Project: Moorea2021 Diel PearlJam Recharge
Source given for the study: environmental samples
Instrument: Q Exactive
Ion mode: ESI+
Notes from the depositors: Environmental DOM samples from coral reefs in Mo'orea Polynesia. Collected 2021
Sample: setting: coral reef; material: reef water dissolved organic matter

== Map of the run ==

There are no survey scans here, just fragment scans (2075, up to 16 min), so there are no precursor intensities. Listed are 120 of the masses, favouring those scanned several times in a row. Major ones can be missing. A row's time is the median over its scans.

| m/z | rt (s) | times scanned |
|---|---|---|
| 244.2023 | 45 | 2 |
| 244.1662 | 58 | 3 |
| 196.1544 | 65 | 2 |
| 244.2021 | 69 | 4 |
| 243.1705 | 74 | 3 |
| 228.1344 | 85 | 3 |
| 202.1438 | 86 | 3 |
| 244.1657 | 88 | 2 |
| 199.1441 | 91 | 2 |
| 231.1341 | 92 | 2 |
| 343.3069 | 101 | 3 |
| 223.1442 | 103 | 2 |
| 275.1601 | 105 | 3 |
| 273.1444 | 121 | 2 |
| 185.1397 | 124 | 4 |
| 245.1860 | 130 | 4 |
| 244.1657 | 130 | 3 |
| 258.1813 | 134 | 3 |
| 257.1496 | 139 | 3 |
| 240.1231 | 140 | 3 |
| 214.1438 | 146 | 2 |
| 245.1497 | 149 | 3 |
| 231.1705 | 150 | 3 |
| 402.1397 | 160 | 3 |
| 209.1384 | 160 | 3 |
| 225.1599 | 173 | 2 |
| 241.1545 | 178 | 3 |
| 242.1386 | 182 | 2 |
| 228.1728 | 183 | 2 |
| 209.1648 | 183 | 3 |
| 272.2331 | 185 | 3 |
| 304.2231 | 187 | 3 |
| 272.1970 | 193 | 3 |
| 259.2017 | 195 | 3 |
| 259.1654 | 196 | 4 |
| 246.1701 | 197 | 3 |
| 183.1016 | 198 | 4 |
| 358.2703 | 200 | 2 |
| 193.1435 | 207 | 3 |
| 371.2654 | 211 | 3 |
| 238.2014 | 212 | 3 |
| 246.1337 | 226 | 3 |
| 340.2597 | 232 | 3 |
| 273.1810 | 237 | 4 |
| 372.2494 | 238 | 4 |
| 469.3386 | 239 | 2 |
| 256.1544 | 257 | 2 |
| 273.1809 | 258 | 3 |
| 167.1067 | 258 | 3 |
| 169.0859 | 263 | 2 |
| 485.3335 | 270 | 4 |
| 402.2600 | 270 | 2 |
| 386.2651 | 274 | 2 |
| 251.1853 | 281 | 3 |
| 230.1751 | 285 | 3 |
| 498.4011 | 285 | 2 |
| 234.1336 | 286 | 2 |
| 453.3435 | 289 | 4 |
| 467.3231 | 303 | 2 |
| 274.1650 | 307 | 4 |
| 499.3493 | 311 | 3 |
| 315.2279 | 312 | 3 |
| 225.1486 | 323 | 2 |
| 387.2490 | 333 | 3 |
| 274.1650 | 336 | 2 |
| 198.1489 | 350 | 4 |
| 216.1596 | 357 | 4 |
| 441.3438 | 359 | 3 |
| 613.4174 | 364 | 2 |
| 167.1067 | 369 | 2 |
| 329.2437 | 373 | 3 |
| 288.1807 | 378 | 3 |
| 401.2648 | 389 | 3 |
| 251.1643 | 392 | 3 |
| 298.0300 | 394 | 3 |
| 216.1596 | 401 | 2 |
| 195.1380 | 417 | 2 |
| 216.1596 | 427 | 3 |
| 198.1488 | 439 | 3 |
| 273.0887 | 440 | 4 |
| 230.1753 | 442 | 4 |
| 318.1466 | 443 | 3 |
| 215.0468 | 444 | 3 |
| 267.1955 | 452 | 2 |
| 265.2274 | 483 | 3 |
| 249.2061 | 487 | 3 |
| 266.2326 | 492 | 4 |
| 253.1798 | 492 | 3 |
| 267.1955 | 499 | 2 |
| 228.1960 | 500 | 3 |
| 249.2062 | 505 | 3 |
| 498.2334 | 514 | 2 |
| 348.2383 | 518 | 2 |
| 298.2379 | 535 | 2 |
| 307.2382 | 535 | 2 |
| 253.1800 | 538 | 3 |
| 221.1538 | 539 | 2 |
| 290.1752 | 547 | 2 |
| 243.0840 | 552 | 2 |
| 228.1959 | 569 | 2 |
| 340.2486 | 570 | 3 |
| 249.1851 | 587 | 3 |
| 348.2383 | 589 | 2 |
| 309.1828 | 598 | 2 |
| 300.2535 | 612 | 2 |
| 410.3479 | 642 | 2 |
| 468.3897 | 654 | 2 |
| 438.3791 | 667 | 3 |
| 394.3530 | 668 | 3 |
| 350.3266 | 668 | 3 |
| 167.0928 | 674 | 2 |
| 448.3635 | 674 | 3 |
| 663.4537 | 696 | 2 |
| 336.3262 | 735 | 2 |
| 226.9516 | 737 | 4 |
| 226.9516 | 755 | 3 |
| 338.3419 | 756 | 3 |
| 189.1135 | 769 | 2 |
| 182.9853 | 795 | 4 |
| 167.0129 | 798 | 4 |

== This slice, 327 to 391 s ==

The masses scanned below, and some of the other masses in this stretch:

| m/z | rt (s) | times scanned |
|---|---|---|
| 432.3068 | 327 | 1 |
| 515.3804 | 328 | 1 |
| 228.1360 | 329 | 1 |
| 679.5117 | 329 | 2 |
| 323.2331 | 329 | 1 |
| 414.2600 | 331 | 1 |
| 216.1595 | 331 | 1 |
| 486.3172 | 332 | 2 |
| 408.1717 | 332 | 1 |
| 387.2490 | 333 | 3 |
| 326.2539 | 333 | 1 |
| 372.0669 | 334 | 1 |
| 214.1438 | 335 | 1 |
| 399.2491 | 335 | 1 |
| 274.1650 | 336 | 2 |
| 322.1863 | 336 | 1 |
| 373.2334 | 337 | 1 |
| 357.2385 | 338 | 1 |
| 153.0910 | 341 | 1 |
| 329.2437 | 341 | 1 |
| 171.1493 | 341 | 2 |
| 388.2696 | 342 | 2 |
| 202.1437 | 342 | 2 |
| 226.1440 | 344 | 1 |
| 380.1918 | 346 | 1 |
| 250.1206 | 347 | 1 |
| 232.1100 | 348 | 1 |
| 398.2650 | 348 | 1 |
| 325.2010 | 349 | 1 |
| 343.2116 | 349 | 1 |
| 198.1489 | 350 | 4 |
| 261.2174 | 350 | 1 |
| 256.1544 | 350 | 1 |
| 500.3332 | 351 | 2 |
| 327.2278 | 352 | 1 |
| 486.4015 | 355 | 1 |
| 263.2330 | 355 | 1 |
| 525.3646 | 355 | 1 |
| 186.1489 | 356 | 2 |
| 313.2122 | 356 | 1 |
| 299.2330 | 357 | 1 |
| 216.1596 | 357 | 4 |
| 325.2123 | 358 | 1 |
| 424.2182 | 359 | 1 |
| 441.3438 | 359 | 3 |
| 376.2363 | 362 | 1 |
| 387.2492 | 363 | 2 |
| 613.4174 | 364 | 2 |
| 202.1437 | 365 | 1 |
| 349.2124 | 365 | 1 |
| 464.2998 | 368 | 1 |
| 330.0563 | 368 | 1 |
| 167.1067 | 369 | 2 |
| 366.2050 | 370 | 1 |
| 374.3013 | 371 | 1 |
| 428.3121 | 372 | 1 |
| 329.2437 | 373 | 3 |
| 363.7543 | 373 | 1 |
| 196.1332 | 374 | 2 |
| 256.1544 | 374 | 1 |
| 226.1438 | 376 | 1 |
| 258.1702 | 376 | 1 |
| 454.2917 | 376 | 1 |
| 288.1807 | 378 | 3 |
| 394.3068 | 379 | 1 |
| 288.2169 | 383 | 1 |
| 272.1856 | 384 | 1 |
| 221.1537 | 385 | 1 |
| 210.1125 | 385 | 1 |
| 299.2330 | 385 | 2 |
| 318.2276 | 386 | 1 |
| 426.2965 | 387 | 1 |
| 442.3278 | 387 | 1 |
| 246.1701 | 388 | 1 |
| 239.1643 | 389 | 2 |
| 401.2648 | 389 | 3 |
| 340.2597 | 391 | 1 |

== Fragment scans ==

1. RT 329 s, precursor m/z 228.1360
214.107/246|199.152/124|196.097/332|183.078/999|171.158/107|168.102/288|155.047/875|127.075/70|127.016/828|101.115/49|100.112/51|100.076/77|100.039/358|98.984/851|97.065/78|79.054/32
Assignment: Ion C8H23NO4P+, likely [M+NH4]+ of C8H19O4P; structure open. Confidence 0.92. Class: Organic phosphoric acids and derivatives.
Fragment ions: 97.065 C6H9O+; 98.984 H4O4P+; 127.016 C2H8O4P+; 155.047 C4H12O4P+ (loss of C4H11N); 183.078 C6H16O4P+ (loss of C2H7N)
Ranked candidates for C8H19O4P [M+NH4]+: butyl diethyl phosphate, CCCCOP(=O)(OCC)OCC, p=0.40; diethyl 2-methylpropyl phosphate, CCOP(=O)(OCC)OCC(C)C, p=0.03; other, p=0.57

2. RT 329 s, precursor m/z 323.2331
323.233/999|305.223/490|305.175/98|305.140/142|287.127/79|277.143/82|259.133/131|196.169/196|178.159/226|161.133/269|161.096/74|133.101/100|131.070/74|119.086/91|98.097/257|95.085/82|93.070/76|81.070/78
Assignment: Tentative composition C18H31N2O3+. Confidence 0.67.
Fragment ions: 81.070 C6H9+; 93.070 C7H9+; 95.085 C7H11+; 98.097 C6H12N+; 119.086 C9H11+; 131.070 C6H11O3+; 133.101 C10H13+; 161.096 C11H13O+; 161.133 C12H17+; 178.159 C12H20N+; 196.169 C12H22NO+; 305.223 C18H29N2O2+ (loss of H2O); 323.233 C18H31N2O3+ (precursor)

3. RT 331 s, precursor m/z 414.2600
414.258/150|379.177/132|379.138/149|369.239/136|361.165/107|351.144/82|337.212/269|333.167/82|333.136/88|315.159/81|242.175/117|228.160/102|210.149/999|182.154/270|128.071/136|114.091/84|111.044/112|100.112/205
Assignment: Ion C20H36N3O6+, likely [M+H]+ of C20H35N3O6; structure open. Confidence 0.90.
Fragment ions: 100.112 C6H14N+; 111.044 C6H7O2+; 114.091 C6H12NO+; 128.071 C6H10NO2+; 182.154 C11H20NO+; 210.149 C12H20NO2+; 228.160 C12H22NO3+; 242.175 C13H24NO3+; 337.212 C18H29N2O4+ (loss of C2H7NO2); 369.239 C19H33N2O5+ (loss of CH3NO); 414.258 C20H36N3O6+ (precursor)

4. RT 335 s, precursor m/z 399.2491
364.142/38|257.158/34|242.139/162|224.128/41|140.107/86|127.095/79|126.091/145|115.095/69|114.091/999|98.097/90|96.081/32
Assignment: Tentative composition C20H35N2O6+. Confidence 0.85.
Fragment ions: 98.097 C6H12N+; 114.091 C6H12NO+; 126.091 C7H12NO+; 140.107 C8H14NO+; 224.128 C12H18NO3+; 242.139 C12H20NO4+

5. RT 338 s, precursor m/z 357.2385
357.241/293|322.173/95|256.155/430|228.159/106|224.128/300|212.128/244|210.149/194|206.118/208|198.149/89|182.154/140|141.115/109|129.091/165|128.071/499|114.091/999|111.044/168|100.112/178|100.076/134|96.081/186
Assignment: Tentative composition C18H33N2O5+. Confidence 0.83.
Fragment ions: 96.081 C6H10N+; 100.076 C5H10NO+; 100.112 C6H14N+; 111.044 C6H7O2+; 114.091 C6H12NO+; 128.071 C6H10NO2+; 129.091 C7H13O2+; 182.154 C11H20NO+; 198.149 C11H20NO2+; 210.149 C12H20NO2+; 212.128 C11H18NO3+; 224.128 C12H18NO3+; 228.159 C12H22NO3+; 256.155 C13H22NO4+; 357.241 C18H33N2O5+ (precursor)

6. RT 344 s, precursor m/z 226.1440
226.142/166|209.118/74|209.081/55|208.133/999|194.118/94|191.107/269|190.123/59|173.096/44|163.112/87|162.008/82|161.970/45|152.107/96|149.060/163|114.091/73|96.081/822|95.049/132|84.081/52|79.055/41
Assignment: The ion is C12H20NO3+. Confidence 1.00.
Fragment ions: 79.055 C6H7+; 84.081 C5H10N+; 95.049 C6H7O+; 96.081 C6H10N+; 114.091 C6H12NO+; 149.060 C9H9O2+; 152.107 C9H14NO+ (loss of C3H6O2); 163.112 C11H15O+ (loss of CH5NO2); 173.096 C12H13O+ (loss of 2 H2O + NH3); 190.123 C12H16NO+ (loss of 2 H2O); 191.107 C12H15O2+ (loss of H2O + NH3); 194.118 C11H16NO2+ (loss of CH4O); 208.133 C12H18NO2+ (loss of H2O); 209.118 C12H17O3+ (loss of NH3); 226.142 C12H20NO3+ (precursor)

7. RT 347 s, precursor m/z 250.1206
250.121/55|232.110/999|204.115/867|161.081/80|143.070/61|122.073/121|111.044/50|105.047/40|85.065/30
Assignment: Ion C11H21ClNO3+, likely [M+H]+ of C11H20ClNO3; structure open. Confidence 0.97. Class: Fatty Acyls.
Fragment ions: 111.044 C6H7O2+; 122.073 C5H13ClN+; 143.070 C7H11O3+; 204.115 C10H19ClNO+ (loss of CH2O2); 232.110 C11H19ClNO2+ (loss of H2O); 250.121 C11H21ClNO3+ (precursor)
Ranked candidates for C11H20ClNO3 [M+H]+: O=C(O)CCCCC(=O)NCCCCCCl (in silico), p=0.21; other, p=0.79

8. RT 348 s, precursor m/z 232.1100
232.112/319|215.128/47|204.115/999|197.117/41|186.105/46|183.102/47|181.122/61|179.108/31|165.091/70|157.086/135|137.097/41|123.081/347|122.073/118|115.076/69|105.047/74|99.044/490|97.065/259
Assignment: Ion C11H19ClNO2+, likely [M+H-H2O]+ of C11H20ClNO3; structure open. A better scan would help confirm this. Confidence 0.82.
Fragment ions: 97.065 C6H9O+; 99.044 C5H7O2+; 105.047 C5H10Cl+; 115.076 C6H11O2+; 122.073 C5H13ClN+; 123.081 C8H11O+; 137.097 C9H13O+ (loss of C2H6ClNO); 181.122 C11H17O2+ (loss of H2ClN); 186.105 C10H17ClN+ (loss of CH2O2); 204.115 C10H19ClNO+ (loss of CO); 232.112 C11H19ClNO2+ (precursor)
Ranked candidates: O=C(O)CCCCC(=O)NCCCCCCl as [M+H-H2O]+ (in silico), p=0.12; 1-(5-chloropentyl)azepane-2,7-dione, O=C1CCCCC(=O)N1CCCCCCl as [M+H]+, p=0.04; other, p=0.84

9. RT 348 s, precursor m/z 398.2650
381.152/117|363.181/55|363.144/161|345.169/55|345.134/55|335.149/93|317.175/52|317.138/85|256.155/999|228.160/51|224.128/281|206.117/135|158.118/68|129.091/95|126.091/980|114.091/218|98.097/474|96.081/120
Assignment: Tentative composition C20H36N3O5+. Confidence 0.84.
Fragment ions: 96.081 C6H10N+; 98.097 C6H12N+; 114.091 C6H12NO+; 126.091 C7H12NO+; 129.091 C7H13O2+; 158.118 C8H16NO2+; 206.117 C12H16NO2+; 224.128 C12H18NO3+; 228.160 C12H22NO3+; 256.155 C13H22NO4+

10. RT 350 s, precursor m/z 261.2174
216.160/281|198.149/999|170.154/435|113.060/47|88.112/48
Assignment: The ion is C13H29N2O3+. Confidence 0.98.
Fragment ions: 88.112 C5H14N+; 113.060 C6H9O2+; 170.154 C10H20NO+ (loss of C3H9NO2); 198.149 C11H20NO2+; 216.160 C11H22NO3+ (loss of C2H7N)

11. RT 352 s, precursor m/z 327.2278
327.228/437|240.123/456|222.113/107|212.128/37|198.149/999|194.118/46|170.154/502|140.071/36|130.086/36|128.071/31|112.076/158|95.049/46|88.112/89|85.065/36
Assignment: The ion is C17H31N2O4+. Confidence 0.99.
Fragment ions: 88.112 C5H14N+; 95.049 C6H7O+; 112.076 C6H10NO+; 170.154 C10H20NO+; 194.118 C11H16NO2+; 198.149 C11H20NO2+; 240.123 C12H18NO4+ (loss of C5H13N); 327.228 C17H31N2O4+ (precursor)

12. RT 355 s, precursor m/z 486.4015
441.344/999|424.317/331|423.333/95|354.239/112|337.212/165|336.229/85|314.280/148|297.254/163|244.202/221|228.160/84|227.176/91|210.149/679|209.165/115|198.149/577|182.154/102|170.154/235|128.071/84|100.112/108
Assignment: Tentative composition C25H52N5O4+. Confidence 0.64.
Fragment ions: 100.112 C6H14N+; 128.071 C6H10NO2+; 170.154 C10H20NO+; 182.154 C11H20NO+; 198.149 C11H20NO2+; 209.165 C12H21N2O+; 210.149 C12H20NO2+; 227.176 C12H23N2O2+; 228.160 C12H22NO3+; 244.202 C12H26N3O2+; 297.254 C17H33N2O2+; 314.280 C17H36N3O2+; 423.333 C23H43N4O3+; 441.344 C23H45N4O4+ (loss of C2H7N)

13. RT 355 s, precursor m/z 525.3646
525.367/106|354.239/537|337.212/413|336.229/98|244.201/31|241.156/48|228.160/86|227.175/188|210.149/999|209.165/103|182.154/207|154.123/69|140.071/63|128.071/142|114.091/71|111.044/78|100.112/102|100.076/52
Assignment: Ion C27H49N4O6+, likely [M+H]+ of C27H48N4O6; structure open. Confidence 0.90.
Fragment ions: 100.076 C5H10NO+; 100.112 C6H14N+; 111.044 C6H7O2+; 114.091 C6H12NO+; 128.071 C6H10NO2+; 140.071 C7H10NO2+; 154.123 C9H16NO+; 182.154 C11H20NO+; 209.165 C12H21N2O+; 210.149 C12H20NO2+; 227.175 C12H23N2O2+; 228.160 C12H22NO3+; 241.156 C12H21N2O3+; 336.229 C18H30N3O3+; 337.212 C18H29N2O4+; 354.239 C18H32N3O4+; 525.367 C27H49N4O6+ (precursor)

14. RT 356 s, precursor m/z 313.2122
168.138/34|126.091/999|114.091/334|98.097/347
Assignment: The ion is C16H29N2O4+. Confidence 0.99.
Fragment ions: 98.097 C6H12N+; 114.091 C6H12NO+; 126.091 C7H12NO+

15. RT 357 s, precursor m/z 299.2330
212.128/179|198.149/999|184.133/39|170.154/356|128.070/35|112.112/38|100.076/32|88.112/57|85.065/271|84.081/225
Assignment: Ion C16H31N2O3+, likely [M+H]+ of C16H30N2O3; structure open. Confidence 0.92.
Fragment ions: 84.081 C5H10N+; 85.065 C5H9O+; 88.112 C5H14N+; 170.154 C10H20NO+; 198.149 C11H20NO2+; 212.128 C11H18NO3+ (loss of C5H13N)

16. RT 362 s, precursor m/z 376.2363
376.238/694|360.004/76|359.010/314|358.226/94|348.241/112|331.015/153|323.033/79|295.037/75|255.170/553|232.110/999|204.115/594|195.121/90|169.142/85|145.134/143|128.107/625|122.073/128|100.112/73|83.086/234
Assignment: Mass differences fit CO to 348.241. Small ions: 145.134 C7H17N2O+, 128.107 C7H14NO+, 100.112 C6H14N+, 83.086 C6H11+. Candidate ion formulas, none certain: C18H35ClN3O3+, score 0.11. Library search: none.

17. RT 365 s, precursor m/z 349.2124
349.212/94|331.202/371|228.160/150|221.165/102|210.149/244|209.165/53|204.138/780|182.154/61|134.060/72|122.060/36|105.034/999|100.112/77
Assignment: Ion C19H29N2O4+, likely [M+H]+ of C19H28N2O4; structure open. Confidence 1.00. Class: Benzene and substituted derivatives.
Fragment ions: 100.112 C6H14N+; 105.034 C7H5O+; 134.060 C8H8NO+; 182.154 C11H20NO+; 204.138 C13H18NO+; 209.165 C12H21N2O+; 210.149 C12H20NO2+; 221.165 C13H21N2O+; 228.160 C12H22NO3+; 331.202 C19H27N2O3+ (loss of H2O); 349.212 C19H29N2O4+ (precursor)
Ranked candidates for C19H28N2O4 [M+H]+: O=C(O)CCCCC(=O)NCCCCCCNC(=O)c1ccccc1 (in silico), p=0.15; other, p=0.85

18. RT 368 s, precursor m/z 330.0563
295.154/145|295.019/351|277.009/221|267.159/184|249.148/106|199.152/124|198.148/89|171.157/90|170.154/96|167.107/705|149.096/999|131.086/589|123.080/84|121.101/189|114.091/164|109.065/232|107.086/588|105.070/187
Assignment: Mass differences fit H2O + NH3 to 295.019. Small ions: 123.080 C8H11O+, 121.101 C9H13+, 114.091 C6H12NO+, 109.065 C7H9O+, 107.086 C8H11+, 105.070 C8H9+. Formula: undetermined. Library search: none.

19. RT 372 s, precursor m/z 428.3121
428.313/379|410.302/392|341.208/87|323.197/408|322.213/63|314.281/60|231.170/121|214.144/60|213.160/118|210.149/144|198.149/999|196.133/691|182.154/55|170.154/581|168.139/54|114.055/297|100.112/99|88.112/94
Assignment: Ion C22H42N3O5+, likely [M+H]+ of C22H41N3O5; structure open. Confidence 0.99. Class: Fatty Acyls.
Fragment ions: 88.112 C5H14N+; 100.112 C6H14N+; 114.055 C5H8NO2+; 168.139 C10H18NO+; 170.154 C10H20NO+; 182.154 C11H20NO+; 196.133 C11H18NO2+; 198.149 C11H20NO2+; 210.149 C12H20NO2+; 213.160 C11H21N2O2+; 214.144 C11H20NO3+; 231.170 C11H23N2O3+; 314.281 C17H36N3O2+; 341.208 C17H29N2O5+ (loss of C5H13N); 410.302 C22H40N3O4+ (loss of H2O); 428.313 C22H42N3O5+ (precursor)

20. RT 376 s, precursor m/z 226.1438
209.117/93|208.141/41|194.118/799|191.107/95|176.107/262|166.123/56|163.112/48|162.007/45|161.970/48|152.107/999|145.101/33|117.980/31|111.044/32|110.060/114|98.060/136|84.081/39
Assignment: The ion is C12H20NO3+. Confidence 1.00.
Fragment ions: 98.060 C5H8NO+; 110.060 C6H8NO+; 152.107 C9H14NO+ (loss of C3H6O2); 163.112 C11H15O+ (loss of CH5NO2); 166.123 C10H16NO+ (loss of C2H4O2); 176.107 C11H14NO+; 191.107 C12H15O2+ (loss of H2O + NH3); 194.118 C11H16NO2+ (loss of CH4O); 209.117 C12H17O3+ (loss of NH3)

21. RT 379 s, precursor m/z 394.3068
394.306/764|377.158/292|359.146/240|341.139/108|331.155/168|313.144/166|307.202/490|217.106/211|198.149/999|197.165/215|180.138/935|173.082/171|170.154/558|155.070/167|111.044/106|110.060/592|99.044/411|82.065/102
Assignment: The ion is C22H40N3O3+. Confidence 0.97.
Fragment ions: 82.065 C5H8N+; 99.044 C5H7O2+; 110.060 C6H8NO+; 111.044 C6H7O2+; 155.070 C8H11O3+; 170.154 C10H20NO+; 180.138 C11H18NO+; 197.165 C11H21N2O+; 198.149 C11H20NO2+; 307.202 C17H27N2O3+ (loss of C5H13N); 394.306 C22H40N3O3+ (precursor)

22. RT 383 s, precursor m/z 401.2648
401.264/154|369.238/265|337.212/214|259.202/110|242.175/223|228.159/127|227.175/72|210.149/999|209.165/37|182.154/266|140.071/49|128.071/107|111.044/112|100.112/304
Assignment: Ion C20H37N2O6+, likely [M+H]+ of C20H36N2O6; structure open. Confidence 1.00. Class: Fatty Acyls.
Fragment ions: 100.112 C6H14N+; 111.044 C6H7O2+; 128.071 C6H10NO2+; 140.071 C7H10NO2+; 182.154 C11H20NO+; 210.149 C12H20NO2+; 227.175 C12H23N2O2+; 228.159 C12H22NO3+; 242.175 C13H24NO3+; 259.202 C13H27N2O3+; 337.212 C18H29N2O4+; 369.238 C19H33N2O5+ (loss of CH4O); 401.264 C20H37N2O6+ (precursor)
Ranked candidates for C20H36N2O6 [M+H]+: COC(=O)CCCCC(=O)NCCCCCCNC(=O)CCCCC(=O)OC, p=0.24; O=C(O)CCCCCC(=O)NCCCCCCNC(=O)CCCCCC(=O)O, p=0.03; other, p=0.73

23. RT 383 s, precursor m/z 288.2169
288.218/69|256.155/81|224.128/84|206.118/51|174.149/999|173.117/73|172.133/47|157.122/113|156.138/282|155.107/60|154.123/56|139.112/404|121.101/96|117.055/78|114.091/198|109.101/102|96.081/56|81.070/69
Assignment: The ion is C15H30NO4+. Confidence 0.99.
Fragment ions: 81.070 C6H9+; 96.081 C6H10N+; 109.101 C8H13+; 114.091 C6H12NO+; 117.055 C5H9O3+; 121.101 C9H13+; 139.112 C9H15O+; 154.123 C9H16NO+; 155.107 C9H15O2+; 156.138 C9H18NO+; 157.122 C9H17O2+; 172.133 C9H18NO2+; 173.117 C9H17O3+; 174.149 C9H20NO2+; 288.218 C15H30NO4+ (precursor)

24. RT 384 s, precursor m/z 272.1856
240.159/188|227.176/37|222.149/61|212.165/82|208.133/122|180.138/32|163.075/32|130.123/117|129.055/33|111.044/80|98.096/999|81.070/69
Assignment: The ion is C14H26NO4+. Confidence 1.00. Class: Fatty Acyls.
Fragment ions: 81.070 C6H9+; 98.096 C6H12N+; 111.044 C6H7O2+; 130.123 C7H16NO+; 208.133 C12H18NO2+; 212.165 C12H22NO2+ (loss of C2H4O2); 222.149 C13H20NO2+; 240.159 C13H22NO3+ (loss of CH4O)

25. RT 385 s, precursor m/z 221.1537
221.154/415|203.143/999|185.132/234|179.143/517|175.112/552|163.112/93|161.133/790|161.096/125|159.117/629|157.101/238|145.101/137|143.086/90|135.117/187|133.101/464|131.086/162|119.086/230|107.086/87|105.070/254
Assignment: The ion is C14H21O2+. Confidence 0.99.
Fragment ions: 105.070 C8H9+; 107.086 C8H11+; 119.086 C9H11+; 131.086 C10H11+ (loss of C4H10O2); 133.101 C10H13+ (loss of C4H8O2); 135.117 C10H15+ (loss of C4H6O2); 143.086 C11H11+; 145.101 C11H13+ (loss of C3H8O2); 157.101 C12H13+; 159.117 C12H15+ (loss of C2H6O2); 161.096 C11H13O+ (loss of C3H8O); 161.133 C12H17+ (loss of C2H4O2); 163.112 C11H15O+ (loss of C3H6O); 175.112 C12H15O+ (loss of C2H6O); 179.143 C12H19O+ (loss of C2H2O); 185.132 C14H17+ (loss of 2 H2O); 203.143 C14H19O+ (loss of H2O); 221.154 C14H21O2+ (precursor)

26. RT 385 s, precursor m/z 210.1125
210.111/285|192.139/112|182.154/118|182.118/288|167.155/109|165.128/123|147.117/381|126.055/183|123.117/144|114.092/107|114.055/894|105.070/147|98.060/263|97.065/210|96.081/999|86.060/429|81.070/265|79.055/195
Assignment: The ion is C11H16NO3+. Confidence 1.00.
Fragment ions: 79.055 C6H7+; 81.070 C6H9+; 86.060 C4H8NO+; 96.081 C6H10N+; 97.065 C6H9O+; 98.060 C5H8NO+; 105.070 C8H9+; 114.055 C5H8NO2+ (loss of C6H8O); 114.092 C6H12NO+ (loss of C5H4O2); 123.117 C9H15+ (loss of C2HNO3); 126.055 C6H8NO2+ (loss of C5H8O); 182.118 C10H16NO2+ (loss of CO); 210.111 C11H16NO3+ (precursor)

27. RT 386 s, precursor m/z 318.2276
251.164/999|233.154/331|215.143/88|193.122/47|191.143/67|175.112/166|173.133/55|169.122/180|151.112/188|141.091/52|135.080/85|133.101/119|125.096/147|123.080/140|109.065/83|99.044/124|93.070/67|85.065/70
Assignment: Ion C16H32NO5+, likely [M+NH4]+ of C16H28O5; structure open. Confidence 0.91.
Fragment ions: 85.065 C5H9O+; 93.070 C7H9+; 99.044 C5H7O2+; 109.065 C7H9O+; 123.080 C8H11O+; 125.096 C8H13O+; 133.101 C10H13+; 135.080 C9H11O+; 141.091 C8H13O2+; 151.112 C10H15O+; 169.122 C10H17O2+; 173.133 C13H17+; 191.143 C13H19O+; 215.143 C15H19O+; 233.154 C15H21O2+; 251.164 C15H23O3+

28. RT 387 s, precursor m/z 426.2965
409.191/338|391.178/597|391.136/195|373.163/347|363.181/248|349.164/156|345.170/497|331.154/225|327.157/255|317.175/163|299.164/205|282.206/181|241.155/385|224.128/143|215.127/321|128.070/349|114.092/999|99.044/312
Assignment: Tentative composition C22H40N3O5+. Some main peaks are unassigned, so the spectrum may be mixed.

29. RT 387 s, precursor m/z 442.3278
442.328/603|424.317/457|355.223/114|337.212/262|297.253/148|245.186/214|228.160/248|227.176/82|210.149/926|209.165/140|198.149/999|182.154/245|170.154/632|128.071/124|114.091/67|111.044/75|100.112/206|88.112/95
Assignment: The ion is C23H44N3O5+. Confidence 0.98.
Fragment ions: 88.112 C5H14N+; 100.112 C6H14N+; 111.044 C6H7O2+; 114.091 C6H12NO+; 128.071 C6H10NO2+; 170.154 C10H20NO+; 182.154 C11H20NO+; 198.149 C11H20NO2+; 209.165 C12H21N2O+; 210.149 C12H20NO2+; 227.176 C12H23N2O2+; 228.160 C12H22NO3+; 245.186 C12H25N2O3+; 355.223 C18H31N2O5+ (loss of C5H13N); 424.317 C23H42N3O4+ (loss of H2O); 442.328 C23H44N3O5+ (precursor)

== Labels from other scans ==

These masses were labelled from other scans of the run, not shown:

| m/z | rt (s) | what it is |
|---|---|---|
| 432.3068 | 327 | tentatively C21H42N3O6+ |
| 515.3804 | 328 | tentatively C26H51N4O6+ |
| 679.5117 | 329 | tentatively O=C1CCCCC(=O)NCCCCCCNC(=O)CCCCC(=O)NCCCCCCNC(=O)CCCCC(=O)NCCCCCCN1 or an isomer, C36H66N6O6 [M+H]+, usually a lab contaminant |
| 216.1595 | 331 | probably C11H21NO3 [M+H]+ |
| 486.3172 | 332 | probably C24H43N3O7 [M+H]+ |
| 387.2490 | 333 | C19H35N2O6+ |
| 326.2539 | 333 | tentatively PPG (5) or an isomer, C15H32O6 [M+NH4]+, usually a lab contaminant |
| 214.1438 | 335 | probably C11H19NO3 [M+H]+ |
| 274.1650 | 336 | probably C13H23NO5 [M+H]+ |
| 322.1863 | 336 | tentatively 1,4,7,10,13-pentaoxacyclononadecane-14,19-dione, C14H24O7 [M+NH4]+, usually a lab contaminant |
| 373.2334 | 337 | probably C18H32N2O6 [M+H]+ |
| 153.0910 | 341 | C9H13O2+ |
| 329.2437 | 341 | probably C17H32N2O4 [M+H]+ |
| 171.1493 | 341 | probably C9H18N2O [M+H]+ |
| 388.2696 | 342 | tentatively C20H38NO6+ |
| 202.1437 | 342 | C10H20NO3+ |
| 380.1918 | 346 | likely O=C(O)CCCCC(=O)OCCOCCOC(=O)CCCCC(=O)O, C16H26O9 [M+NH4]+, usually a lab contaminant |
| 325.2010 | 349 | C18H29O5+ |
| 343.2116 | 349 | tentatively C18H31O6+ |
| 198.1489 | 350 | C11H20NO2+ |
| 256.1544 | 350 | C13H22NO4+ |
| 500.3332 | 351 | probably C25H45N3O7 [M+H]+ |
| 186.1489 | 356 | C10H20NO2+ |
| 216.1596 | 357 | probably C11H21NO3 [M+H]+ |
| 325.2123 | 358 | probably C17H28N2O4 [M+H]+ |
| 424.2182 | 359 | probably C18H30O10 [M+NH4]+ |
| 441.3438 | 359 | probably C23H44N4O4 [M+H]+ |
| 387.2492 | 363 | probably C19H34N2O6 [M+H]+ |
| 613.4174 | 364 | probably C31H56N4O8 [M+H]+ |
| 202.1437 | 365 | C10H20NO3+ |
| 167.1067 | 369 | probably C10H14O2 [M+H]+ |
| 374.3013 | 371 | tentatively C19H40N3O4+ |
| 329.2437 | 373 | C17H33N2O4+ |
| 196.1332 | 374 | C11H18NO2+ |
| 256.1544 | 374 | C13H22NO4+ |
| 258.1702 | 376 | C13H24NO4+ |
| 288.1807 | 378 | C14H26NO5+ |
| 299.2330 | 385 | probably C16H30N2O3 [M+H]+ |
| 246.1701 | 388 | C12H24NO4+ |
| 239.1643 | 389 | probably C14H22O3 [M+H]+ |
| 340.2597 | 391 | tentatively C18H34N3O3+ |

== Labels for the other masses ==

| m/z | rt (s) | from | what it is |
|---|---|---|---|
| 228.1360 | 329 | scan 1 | probably C8H19O4P [M+NH4]+ |
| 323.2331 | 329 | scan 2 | tentatively C18H31N2O3+ |
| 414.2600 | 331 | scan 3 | probably C20H35N3O6 [M+H]+ |
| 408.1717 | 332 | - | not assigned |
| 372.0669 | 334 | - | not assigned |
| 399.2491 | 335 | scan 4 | tentatively C20H35N2O6+ |
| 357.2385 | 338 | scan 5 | tentatively C18H33N2O5+ |
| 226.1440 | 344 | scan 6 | C12H20NO3+ |
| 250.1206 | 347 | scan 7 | probably C11H20ClNO3 [M+H]+ |
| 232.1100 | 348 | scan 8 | probably C11H20ClNO3 [M+H-H2O]+ |
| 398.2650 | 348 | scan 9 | tentatively C20H36N3O5+ |
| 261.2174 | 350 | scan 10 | C13H29N2O3+ |
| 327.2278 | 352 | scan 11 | C17H31N2O4+ |
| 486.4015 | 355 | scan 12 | tentatively C25H52N5O4+ |
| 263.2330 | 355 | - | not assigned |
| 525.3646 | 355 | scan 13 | probably C27H48N4O6 [M+H]+ |
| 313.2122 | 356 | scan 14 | C16H29N2O4+ |
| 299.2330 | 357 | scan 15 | probably C16H30N2O3 [M+H]+ |
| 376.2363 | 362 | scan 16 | not assigned |
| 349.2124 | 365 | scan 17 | probably C19H28N2O4 [M+H]+ |
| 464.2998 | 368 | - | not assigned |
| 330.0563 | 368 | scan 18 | not assigned |
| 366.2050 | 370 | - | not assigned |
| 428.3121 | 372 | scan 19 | probably C22H41N3O5 [M+H]+ |
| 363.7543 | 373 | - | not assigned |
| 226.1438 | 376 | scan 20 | C12H20NO3+ |
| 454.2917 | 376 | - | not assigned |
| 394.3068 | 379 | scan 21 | C22H40N3O3+ |
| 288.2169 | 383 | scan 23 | C15H30NO4+ |
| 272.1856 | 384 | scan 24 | C14H26NO4+ |
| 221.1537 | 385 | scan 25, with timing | probably [M+H-H2O]+ of the molecule that gives 239.1643 (C14H22O3) |
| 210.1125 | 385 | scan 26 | C11H16NO3+ |
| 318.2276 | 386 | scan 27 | probably C16H28O5 [M+NH4]+ |
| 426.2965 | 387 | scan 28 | tentatively C22H40N3O5+ (the spectrum may be mixed) |
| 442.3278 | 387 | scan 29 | C23H44N3O5+ |
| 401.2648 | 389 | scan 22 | probably C20H36N2O6 [M+H]+ |

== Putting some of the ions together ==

- At 389 s, 2 masses probably come from one molecule, C14H22O3: 239.1643 [M+H]+ and 221.1537 [M+H-H2O]+.